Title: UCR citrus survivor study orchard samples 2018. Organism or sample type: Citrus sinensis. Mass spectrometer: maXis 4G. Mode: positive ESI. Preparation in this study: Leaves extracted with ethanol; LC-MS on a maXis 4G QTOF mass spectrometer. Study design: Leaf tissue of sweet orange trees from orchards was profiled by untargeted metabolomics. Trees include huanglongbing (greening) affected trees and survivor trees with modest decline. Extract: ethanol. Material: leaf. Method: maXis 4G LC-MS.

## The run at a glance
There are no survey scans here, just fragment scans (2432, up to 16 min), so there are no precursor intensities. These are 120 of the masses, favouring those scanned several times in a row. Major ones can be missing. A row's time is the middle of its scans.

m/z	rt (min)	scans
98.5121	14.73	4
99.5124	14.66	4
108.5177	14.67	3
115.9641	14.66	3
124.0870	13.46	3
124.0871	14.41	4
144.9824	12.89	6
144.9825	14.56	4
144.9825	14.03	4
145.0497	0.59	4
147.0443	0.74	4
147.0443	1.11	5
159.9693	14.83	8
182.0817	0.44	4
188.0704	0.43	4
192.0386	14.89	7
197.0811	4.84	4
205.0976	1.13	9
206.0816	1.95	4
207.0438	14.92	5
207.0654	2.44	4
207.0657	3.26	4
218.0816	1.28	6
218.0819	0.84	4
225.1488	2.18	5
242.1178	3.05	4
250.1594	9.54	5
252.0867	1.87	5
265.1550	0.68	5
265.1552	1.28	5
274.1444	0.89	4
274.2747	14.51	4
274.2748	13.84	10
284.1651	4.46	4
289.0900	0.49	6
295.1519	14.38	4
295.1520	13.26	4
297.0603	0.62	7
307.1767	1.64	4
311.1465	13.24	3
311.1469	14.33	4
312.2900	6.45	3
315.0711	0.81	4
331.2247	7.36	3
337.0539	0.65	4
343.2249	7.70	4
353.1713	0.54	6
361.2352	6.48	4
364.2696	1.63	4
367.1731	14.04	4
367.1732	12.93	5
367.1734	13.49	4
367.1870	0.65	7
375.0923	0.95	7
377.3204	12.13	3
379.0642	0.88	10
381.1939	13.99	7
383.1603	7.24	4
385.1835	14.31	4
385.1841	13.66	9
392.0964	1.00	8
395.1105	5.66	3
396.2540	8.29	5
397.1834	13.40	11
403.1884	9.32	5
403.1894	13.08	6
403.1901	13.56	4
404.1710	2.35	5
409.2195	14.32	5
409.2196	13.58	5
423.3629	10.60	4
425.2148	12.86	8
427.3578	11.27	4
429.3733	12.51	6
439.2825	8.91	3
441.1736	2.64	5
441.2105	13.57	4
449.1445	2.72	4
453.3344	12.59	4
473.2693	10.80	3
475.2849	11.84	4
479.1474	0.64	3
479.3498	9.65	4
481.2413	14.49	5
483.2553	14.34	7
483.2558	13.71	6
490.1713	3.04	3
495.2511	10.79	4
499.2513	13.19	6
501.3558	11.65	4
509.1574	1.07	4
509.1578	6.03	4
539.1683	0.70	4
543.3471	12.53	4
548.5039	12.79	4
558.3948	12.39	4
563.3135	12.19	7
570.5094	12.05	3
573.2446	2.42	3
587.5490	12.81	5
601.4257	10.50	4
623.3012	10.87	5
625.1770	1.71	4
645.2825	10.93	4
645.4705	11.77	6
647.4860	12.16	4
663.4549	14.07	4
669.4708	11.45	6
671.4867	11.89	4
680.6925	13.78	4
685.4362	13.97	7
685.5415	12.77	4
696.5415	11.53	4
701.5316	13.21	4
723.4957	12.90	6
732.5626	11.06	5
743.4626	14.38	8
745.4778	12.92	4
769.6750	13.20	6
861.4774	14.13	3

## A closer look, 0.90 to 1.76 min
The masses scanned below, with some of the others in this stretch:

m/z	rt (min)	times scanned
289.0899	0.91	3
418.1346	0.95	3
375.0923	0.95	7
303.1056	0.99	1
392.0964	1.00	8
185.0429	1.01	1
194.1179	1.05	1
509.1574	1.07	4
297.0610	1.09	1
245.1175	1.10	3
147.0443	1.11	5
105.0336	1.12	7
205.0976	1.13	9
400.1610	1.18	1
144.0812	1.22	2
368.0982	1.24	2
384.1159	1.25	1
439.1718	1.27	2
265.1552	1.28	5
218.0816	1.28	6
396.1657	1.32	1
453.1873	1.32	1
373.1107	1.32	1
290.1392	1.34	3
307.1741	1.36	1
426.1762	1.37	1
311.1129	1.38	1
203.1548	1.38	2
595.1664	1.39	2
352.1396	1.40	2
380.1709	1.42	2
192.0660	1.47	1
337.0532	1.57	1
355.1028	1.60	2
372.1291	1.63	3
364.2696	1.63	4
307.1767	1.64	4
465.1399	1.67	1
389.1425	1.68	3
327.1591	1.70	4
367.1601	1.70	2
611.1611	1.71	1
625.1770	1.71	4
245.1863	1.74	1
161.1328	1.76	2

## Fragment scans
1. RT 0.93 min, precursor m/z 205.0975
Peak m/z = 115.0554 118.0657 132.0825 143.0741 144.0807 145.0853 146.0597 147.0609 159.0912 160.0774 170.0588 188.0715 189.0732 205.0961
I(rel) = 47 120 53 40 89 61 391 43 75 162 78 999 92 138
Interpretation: Likely Tryptophan, NC(Cc1c[nH]c2ccccc12)C(=O)O (C11H12N2O2, [M+H]+). Estimated probability 0.87. Class: Indoles and derivatives. A better scan would help confirm this.
Peak assignments: 118.0657: C8H8N+ from *c1c[nH]c2ccccc12; 144.0807: C10H10N+ (CH3NO2 lost); 146.0597: C9H8NO+ (C2H5NO lost); 159.0912: C10H11N2+ tryptophan immonium; 188.0715: C11H10NO2+ (NH3 lost); 205.0961: C11H13N2O2+ (precursor)
Ranked candidates for C11H12N2O2 [M+H]+: Tryptophan, NC(Cc1c[nH]c2ccccc12)C(=O)O 0.87; other 0.13

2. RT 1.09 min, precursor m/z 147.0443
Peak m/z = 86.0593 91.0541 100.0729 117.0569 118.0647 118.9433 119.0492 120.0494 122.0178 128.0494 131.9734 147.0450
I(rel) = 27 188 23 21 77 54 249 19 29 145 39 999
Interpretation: Composition C9H7O2+; not identified further. A better scan would help confirm this. Estimated probability 0.97.
Peak assignments: 91.0541: C7H7+ (C2O2 lost); 119.0492: C8H7O+ (CO lost); 147.0450: C9H7O2+ (precursor)

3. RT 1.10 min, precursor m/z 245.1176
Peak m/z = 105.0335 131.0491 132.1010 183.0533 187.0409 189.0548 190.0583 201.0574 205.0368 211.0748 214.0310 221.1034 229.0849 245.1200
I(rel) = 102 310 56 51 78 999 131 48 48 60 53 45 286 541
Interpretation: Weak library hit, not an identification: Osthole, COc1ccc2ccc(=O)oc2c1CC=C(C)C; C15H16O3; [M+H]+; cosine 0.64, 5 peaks. Formula candidates: C15H17O3+ 0.25. Neutral losses: C4H8 to 189.0548.

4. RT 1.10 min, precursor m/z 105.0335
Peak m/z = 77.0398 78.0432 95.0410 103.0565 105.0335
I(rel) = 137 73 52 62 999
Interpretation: Composition C7H5O+; not identified further. A better scan would help confirm this.

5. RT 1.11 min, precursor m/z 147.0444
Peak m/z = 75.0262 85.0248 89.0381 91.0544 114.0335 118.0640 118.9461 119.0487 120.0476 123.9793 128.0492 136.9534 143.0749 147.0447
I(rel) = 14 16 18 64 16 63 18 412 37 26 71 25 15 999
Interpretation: Composition C9H7O2+; not identified further. A better scan would help confirm this. Estimated probability 0.97.
Peak assignments: 89.0381: C7H5+ (C2H2O2 lost); 91.0544: C7H7+ (C2O2 lost); 119.0487: C8H7O+ (CO lost); 147.0447: C9H7O2+ (precursor)

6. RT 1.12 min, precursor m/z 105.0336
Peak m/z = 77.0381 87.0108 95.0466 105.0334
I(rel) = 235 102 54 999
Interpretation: Composition C7H5O+; not identified further. A better scan would help confirm this. Estimated probability 0.94.
Peak assignments: 77.0381: C6H5+ (CO lost); 105.0334: C7H5O+ (precursor)
Ranked candidates: hept-2-en-4,6-diynal, C#CC#CC=CC=O as [M+H]+ 0.34; bicyclo[4.1.0]hepta-1,3,5-trien-7-one, O=c1c2ccccc12 as [M+H]+ 0.05; 4-hydroxybenzaldehyde, O=Cc1ccc(O)cc1 as [M+H-H2O]+ 0.03; 2-Hydroxybenzaldehyde, O=Cc1ccccc1O as [M+H-H2O]+ 0.03; other 0.55

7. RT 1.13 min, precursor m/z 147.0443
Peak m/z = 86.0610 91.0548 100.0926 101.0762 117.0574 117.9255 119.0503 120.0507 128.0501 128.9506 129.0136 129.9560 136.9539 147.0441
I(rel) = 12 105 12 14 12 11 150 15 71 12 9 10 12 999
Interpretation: Composition C9H7O2+; not identified further. A better scan would help confirm this.

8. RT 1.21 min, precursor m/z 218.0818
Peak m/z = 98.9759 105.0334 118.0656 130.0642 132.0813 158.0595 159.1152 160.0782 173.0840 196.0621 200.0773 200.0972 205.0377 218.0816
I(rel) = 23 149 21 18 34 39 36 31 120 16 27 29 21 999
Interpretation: Tentative composition C12H12NO3+. Estimated probability 0.83.
Peak assignments: 105.0334: C7H5O+; 118.0656: C8H8N+; 130.0642: C9H8N+ (C3H4O3 lost); 132.0813: C9H10N+ (C3H2O3 lost); 158.0595: C10H8NO+ (C2H4O2 lost); 173.0840: C11H11NO+•; 218.0816: C12H12NO3+ (precursor)

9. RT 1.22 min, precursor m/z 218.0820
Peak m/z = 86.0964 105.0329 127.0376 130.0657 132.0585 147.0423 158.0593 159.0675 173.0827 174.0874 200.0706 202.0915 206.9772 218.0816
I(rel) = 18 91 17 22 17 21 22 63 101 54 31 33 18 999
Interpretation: Tentative composition C12H12NO3+.

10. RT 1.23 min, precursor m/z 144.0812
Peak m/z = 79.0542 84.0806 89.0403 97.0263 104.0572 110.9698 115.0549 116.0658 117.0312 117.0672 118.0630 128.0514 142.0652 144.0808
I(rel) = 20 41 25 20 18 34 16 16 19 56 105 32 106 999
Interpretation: Composition C10H10N+; not identified further. A better scan would help confirm this.

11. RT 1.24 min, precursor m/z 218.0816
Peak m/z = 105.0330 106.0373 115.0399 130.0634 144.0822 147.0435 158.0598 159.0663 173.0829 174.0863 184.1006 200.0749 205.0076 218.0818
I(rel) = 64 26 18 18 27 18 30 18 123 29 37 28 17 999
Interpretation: C12H12NO3+; most likely C12H11NO3 as [M+H]+. No structure assigned.

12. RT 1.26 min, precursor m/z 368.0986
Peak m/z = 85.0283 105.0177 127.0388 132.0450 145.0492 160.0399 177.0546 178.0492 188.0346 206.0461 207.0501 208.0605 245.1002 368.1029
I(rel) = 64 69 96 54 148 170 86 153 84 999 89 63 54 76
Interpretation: C16H18NO9+; most likely C16H17NO9 as [M+H]+. No structure assigned.

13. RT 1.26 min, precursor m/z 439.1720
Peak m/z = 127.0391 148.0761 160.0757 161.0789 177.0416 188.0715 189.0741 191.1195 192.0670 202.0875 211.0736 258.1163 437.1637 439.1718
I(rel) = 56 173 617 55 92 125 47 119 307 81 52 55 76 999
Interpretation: C20H27N2O9+; most likely C20H26N2O9 as [M+H]+. No structure assigned. A better scan would help confirm this. Estimated probability 0.93.
Peak assignments: 127.0391: C6H7O3+; 148.0761: C9H10NO+; 160.0757: C10H10NO+; 177.0416: C9H7NO3+•; 188.0715: C11H10NO2+; 439.1718: C20H27N2O9+ (precursor)
Ranked candidates for C20H26N2O9 [M+H]+: CNCCc1c[nH]c2ccc(OC3OC(COC(=O)CC(=O)O)C(O)C(O)C3O)cc12 (in silico) 0.16; other 0.84

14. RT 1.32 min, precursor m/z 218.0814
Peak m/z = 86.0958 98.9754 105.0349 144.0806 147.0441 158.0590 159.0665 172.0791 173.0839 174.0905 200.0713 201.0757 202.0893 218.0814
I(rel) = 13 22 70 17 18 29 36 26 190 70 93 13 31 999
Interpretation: C12H12NO3+; most likely C12H11NO3 as [M+H]+. No structure assigned. A better scan would help confirm this. Estimated probability 0.81.
Peak assignments: 144.0806: C10H10N+ (C2H2O3 lost); 147.0441: C9H7O2+ (C3H5NO lost); 173.0839: C11H11NO+•; 174.0905: C11H12NO+ (CO2 lost); 200.0713: C12H10NO2+ (H2O lost); 218.0814: C12H12NO3+ (precursor)
Ranked candidates for C12H11NO3 [M+H]+: 2-(1-methyl-4-oxoquinolin-2-yl)acetic acid, Cn1c(CC(=O)O)cc(=O)c2ccccc21 0.31; 2-(1-methyl-2-oxoquinolin-4-yl)acetic acid, Cn1c(=O)cc(CC(=O)O)c2ccccc21 0.04; other 0.65

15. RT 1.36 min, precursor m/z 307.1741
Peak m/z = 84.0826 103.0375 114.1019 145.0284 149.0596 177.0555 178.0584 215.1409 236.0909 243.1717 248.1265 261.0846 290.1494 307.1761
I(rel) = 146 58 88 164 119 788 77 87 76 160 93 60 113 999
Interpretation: Formula candidates: C13H24N4NaO3+ 0.22.

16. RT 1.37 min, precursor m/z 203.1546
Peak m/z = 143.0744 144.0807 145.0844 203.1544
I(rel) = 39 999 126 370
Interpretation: Composition C13H19N2+; not identified further. Estimated probability 0.97. Class: Indoles and derivatives. A better scan would help confirm this.
Peak assignments: 144.0807: C10H10N+ (C3H9N lost); 203.1544: C13H19N2+ (precursor)

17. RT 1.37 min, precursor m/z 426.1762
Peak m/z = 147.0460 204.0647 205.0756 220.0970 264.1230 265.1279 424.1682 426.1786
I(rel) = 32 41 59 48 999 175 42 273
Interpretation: C20H28NO9+; most likely C20H27NO9 as [M+H]+. No structure assigned. Estimated probability 0.85.
Peak assignments: 204.0647: C11H10NO3+; 220.0970: C12H14NO3+; 264.1230: C14H18NO4+; 426.1786: C20H28NO9+ (precursor)

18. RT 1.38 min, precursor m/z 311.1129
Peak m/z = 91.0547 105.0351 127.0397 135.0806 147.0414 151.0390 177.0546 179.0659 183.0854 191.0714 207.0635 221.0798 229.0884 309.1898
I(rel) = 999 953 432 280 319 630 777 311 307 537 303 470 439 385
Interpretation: Neutral losses: C6H8O6 to 135.0806. Low-mass fragments fit 135.0806 C9H11O+, 91.0547 C7H7+. Possible markers: 91.0547 (benzyl or tropylium).

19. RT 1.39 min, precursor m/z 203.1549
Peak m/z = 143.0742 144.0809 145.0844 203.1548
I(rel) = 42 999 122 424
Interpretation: Composition C13H19N2+; not identified further. Estimated probability 0.96. Class: Indoles and derivatives. A better scan would help confirm this.
Peak assignments: 144.0809: C10H10N+ (C3H9N lost); 203.1548: C13H19N2+ (precursor)

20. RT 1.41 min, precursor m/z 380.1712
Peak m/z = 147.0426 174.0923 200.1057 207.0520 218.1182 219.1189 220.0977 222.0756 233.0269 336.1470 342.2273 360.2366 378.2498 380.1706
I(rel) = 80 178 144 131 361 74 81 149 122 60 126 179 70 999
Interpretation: C19H26NO7+; most likely C19H25NO7 as [M+H]+. No structure assigned. Estimated probability 0.73.
Peak assignments: 174.0923: C11H12NO+; 207.0520: C10H9NO4+•; 218.1182: C13H16NO2+; 220.0977: C12H14NO3+; 222.0756: C11H12NO4+; 380.1706: C19H26NO7+ (precursor)

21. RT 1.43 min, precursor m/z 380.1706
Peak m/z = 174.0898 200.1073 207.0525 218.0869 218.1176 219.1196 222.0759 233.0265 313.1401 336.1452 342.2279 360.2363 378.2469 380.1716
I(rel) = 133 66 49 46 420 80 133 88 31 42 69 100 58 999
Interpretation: C19H26NO7+; most likely C19H25NO7 as [M+H]+. No structure assigned. Estimated probability 0.73.
Peak assignments: 200.1073: C13H14NO+; 207.0525: C10H9NO4+•; 218.1176: C13H16NO2+; 222.0759: C11H12NO4+; 336.1452: C17H22NO6+ (C2H4O lost); 380.1716: C19H26NO7+ (precursor)

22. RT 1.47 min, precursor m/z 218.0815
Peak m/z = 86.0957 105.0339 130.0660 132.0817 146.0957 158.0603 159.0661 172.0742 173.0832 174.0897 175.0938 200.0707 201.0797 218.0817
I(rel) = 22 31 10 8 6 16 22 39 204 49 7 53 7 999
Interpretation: Tentatively 2-(1-methyl-4-oxoquinolin-2-yl)acetic acid, Cn1c(CC(=O)O)cc(=O)c2ccccc21 (C12H11NO3, [M+H]+). Estimated probability 0.56. Class: Quinolines and derivatives.
Peak assignments: 105.0339: C7H5O+; 130.0660: C9H8N+ (C3H4O3 lost); 158.0603: C10H8NO+ (C2H4O2 lost); 173.0832: C11H11NO+•; 200.0707: C12H10NO2+ (H2O lost); 218.0817: C12H12NO3+ (precursor)
Ranked candidates for C12H11NO3 [M+H]+: 2-(1-methyl-4-oxoquinolin-2-yl)acetic acid, Cn1c(CC(=O)O)cc(=O)c2ccccc21 0.56; 2-(1-methyl-2-oxoquinolin-4-yl)acetic acid, Cn1c(=O)cc(CC(=O)O)c2ccccc21 0.06; other 0.38

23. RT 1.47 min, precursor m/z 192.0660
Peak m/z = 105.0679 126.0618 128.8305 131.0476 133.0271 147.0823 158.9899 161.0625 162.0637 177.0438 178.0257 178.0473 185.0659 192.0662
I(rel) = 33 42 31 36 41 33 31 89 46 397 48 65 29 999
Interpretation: Composition C10H10NO3+; not identified further. A better scan would help confirm this.

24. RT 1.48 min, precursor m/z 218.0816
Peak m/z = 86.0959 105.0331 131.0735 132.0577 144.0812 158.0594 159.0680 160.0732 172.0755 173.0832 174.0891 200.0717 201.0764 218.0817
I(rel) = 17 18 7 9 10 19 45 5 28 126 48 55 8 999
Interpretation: Tentatively 2-(1-methyl-4-oxoquinolin-2-yl)acetic acid, Cn1c(CC(=O)O)cc(=O)c2ccccc21 (C12H11NO3, [M+H]+). Estimated probability 0.56. Class: Quinolines and derivatives.
Peak assignments: 105.0331: C7H5O+; 144.0812: C10H10N+ (C2H2O3 lost); 158.0594: C10H8NO+ (C2H4O2 lost); 159.0680: C10H9NO+•; 172.0755: C11H10NO+ (CH2O2 lost); 173.0832: C11H11NO+•; 200.0717: C12H10NO2+ (H2O lost); 218.0817: C12H12NO3+ (precursor)
Ranked candidates for C12H11NO3 [M+H]+: 2-(1-methyl-4-oxoquinolin-2-yl)acetic acid, Cn1c(CC(=O)O)cc(=O)c2ccccc21 0.56; 2-(1-methyl-2-oxoquinolin-4-yl)acetic acid, Cn1c(=O)cc(CC(=O)O)c2ccccc21 0.06; other 0.38

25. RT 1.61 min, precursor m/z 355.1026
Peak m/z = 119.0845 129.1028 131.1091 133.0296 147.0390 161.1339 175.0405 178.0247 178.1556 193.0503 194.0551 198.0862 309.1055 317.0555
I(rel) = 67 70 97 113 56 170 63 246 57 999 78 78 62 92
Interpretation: [M+H]+ of C16H18O9; a weak lead is Scopolin, COc1cc2ccc(=O)oc2cc1OC1OC(CO)C(O)C(O)C1O or something close to it. Estimated probability 0.56. Class: Coumarins and derivatives.
Peak assignments: 193.0503: C10H9O4+
Ranked candidates for C16H18O9 [M+H]+: Scopolin, COc1cc2ccc(=O)oc2cc1OC1OC(CO)C(O)C(O)C1O 0.07; daphnetin 7-O-methyl ether 8-glucoside, COc1ccc2ccc(=O)oc2c1OC1OC(CO)C(O)C(O)C1O 0.04; Cc1cc(=O)oc2cc(O)c(OC3OC(CO)C(O)C(O)C3O)cc12 0.03; COc1cc2ccc(OC3OC(CO)C(O)C(O)C3O)cc2oc1=O 0.03; other 0.83

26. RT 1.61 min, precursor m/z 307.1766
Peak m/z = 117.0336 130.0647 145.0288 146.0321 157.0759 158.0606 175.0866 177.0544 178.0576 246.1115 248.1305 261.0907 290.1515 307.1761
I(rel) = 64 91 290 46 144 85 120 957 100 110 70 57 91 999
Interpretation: [M+H]+ of C15H22N4O3; probably Feruloyl agmatine, COc1cc(C=CC(=O)NCCCCNC(=N)N)ccc1O or a near isomer. Estimated probability 0.80. Class: Cinnamic acids and derivatives.
Peak assignments: 117.0336: C8H5O+; 130.0647: C9H8N+; 145.0288: C9H5O2+; 157.0759: C10H9N2+; 158.0606: C10H8NO+; 175.0866: C10H11N2O+; 177.0544: C10H9O3+; 246.1115: C12H14N4O2+•; 307.1761: C15H23N4O3+ (precursor)
Ranked candidates for C15H22N4O3 [M+H]+: Feruloyl agmatine, COc1cc(C=CC(=O)NCCCCNC(=N)N)ccc1O 0.13; other 0.87

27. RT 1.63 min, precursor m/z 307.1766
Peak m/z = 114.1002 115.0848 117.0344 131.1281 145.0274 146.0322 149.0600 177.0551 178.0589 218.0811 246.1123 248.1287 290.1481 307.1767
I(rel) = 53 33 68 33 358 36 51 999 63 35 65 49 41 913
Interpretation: Likely Feruloyl agmatine, COc1cc(C=CC(=O)NCCCCNC(=N)N)ccc1O (C15H22N4O3, [M+H]+). Estimated probability 0.83. Class: Cinnamic acids and derivatives.
Peak assignments: 117.0344: C8H5O+; 149.0600: C9H9O2+ from *C=Cc1ccc(O)c(OC)c1; 177.0551: C10H9O3+ feruloyl acylium; 246.1123: C14H16NO3+ (CH7N3 lost); 248.1287: C14H18NO3+ from *CCCCNC(=O)C=Cc1ccc(O)c(OC)c1; 307.1767: C15H23N4O3+ (precursor)
Ranked candidates for C15H22N4O3 [M+H]+: Feruloyl agmatine, COc1cc(C=CC(=O)NCCCCNC(=N)N)ccc1O 0.83; other 0.17

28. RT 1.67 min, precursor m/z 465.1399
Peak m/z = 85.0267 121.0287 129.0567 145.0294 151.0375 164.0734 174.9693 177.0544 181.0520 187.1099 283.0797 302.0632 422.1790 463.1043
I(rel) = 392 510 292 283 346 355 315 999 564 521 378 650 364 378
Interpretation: Unknown.

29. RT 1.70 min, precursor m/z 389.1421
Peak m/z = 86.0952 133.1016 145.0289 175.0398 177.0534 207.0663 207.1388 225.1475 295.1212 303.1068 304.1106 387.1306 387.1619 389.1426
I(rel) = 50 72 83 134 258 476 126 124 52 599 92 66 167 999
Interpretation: C15H26NaO10+; most likely C15H26O10 as [M+Na]+. No structure assigned. A better scan would help confirm this. Estimated probability 0.76.
Peak assignments: 133.1016: C10H13+; 145.0289: C9H5O2+; 175.0398: C10H7O3+; 207.0663: C11H11O4+; 207.1388: C13H19O2+; 303.1068: C13H19O8+; 389.1426: C15H26NaO10+ (precursor)

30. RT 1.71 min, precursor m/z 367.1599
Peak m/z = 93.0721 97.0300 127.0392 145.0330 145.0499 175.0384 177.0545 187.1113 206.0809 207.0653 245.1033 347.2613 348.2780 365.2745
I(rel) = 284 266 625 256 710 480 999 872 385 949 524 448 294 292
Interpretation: Elutes with scan 29, and the two masses fit one molecule, C15H26O10, as [M+Na]+ there and [M+H]+ here. That would make the ion C15H27O10+.

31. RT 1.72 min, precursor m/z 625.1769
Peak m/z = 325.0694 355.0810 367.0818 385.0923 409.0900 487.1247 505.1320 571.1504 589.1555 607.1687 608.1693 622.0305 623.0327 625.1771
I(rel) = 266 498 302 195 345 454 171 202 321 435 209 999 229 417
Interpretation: Composition C28H33O16+; not identified further.

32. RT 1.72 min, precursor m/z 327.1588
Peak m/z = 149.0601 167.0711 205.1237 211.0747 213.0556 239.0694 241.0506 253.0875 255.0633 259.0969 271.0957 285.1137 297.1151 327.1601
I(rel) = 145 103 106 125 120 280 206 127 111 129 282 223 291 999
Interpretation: Neutral losses: C4H8 to 271.0957, C5H8 to 259.0969.

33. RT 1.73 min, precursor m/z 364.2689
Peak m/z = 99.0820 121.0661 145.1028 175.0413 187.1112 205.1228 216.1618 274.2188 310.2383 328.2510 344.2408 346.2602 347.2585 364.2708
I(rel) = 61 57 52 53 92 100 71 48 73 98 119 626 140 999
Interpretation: C18H38NO6+; most likely C18H37NO6 as [M+H]+. No structure assigned. A better scan would help confirm this. Estimated probability 0.90.
Peak assignments: 187.1112: C13H15O+; 310.2383: C18H32NO3+ (3 H2O lost); 346.2602: C18H36NO5+ (H2O lost); 364.2708: C18H38NO6+ (precursor)
Ranked candidates for C18H37NO6 [M+H]+: OCCCC(O)CCCCCCCCC(O)C1NC(CO)C(O)C1O 0.09; OCCCC(O)C(O)CCCCCCCCC1NC(CO)C(O)C1O 0.03; OCCCCC(O)CCCCCCCC(O)C1NC(CO)C(O)C1O (in silico) 0.03; other 0.85

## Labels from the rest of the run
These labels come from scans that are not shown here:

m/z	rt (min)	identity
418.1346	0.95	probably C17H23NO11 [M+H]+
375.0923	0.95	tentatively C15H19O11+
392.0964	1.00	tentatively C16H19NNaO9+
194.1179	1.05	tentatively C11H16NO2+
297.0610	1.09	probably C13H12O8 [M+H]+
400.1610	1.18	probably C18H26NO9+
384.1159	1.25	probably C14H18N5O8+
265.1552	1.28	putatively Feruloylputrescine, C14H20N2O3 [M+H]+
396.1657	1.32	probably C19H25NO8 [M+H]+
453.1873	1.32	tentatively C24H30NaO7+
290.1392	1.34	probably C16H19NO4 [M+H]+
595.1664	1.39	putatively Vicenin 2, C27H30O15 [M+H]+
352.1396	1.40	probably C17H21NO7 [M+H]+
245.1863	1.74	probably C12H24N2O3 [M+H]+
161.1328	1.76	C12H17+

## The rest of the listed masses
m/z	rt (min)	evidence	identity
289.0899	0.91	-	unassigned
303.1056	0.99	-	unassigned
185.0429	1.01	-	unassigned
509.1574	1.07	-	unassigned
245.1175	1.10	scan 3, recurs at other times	unassigned (perhaps background, or a peak's tail)
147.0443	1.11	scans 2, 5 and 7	probably C9H7O2+
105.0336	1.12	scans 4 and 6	probably C7H5O+
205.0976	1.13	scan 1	likely Tryptophan, C11H12N2O2 [M+H]+
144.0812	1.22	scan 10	probably C10H10N+
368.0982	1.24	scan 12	probably C16H17NO9 [M+H]+
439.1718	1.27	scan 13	probably C20H26N2O9 [M+H]+
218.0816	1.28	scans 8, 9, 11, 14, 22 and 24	tentatively 2-(1-methyl-4-oxoquinolin-2-yl)acetic acid, C12H11NO3 [M+H]+
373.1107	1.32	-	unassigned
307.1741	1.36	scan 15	unassigned
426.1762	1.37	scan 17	probably C20H27NO9 [M+H]+
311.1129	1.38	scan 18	unassigned
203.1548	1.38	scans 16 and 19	probably C13H19N2+
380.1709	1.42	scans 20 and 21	probably C19H25NO7 [M+H]+
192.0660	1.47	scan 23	probably C10H10NO3+
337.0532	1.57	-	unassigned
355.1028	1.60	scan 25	tentatively Scopolin or an isomer, C16H18O9 [M+H]+
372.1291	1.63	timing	probably [M+NH4]+ of the molecule that gives 355.1028 (tentatively Scopolin or an isomer)
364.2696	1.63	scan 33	probably C18H37NO6 [M+H]+
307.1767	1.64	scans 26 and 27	likely Feruloyl agmatine or an isomer, C15H22N4O3 [M+H]+
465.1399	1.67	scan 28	unassigned
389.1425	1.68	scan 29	probably C15H26O10 [M+Na]+
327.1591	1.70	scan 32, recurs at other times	unassigned (perhaps background, or a peak's tail)
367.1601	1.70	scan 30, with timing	probably [M+H]+ of the molecule that gives 389.1425 (C15H26O10)
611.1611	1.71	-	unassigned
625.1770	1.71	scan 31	probably C28H33O16+

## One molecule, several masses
- At 1.60 min, 2 masses probably come from one molecule, tentatively Scopolin or an isomer (C16H18O9): 355.1028 [M+H]+ and 372.1291 [M+NH4]+.
- At 1.68 min, 2 masses probably come from one molecule, C15H26O10: 389.1425 [M+Na]+ and 367.1601 [M+H]+.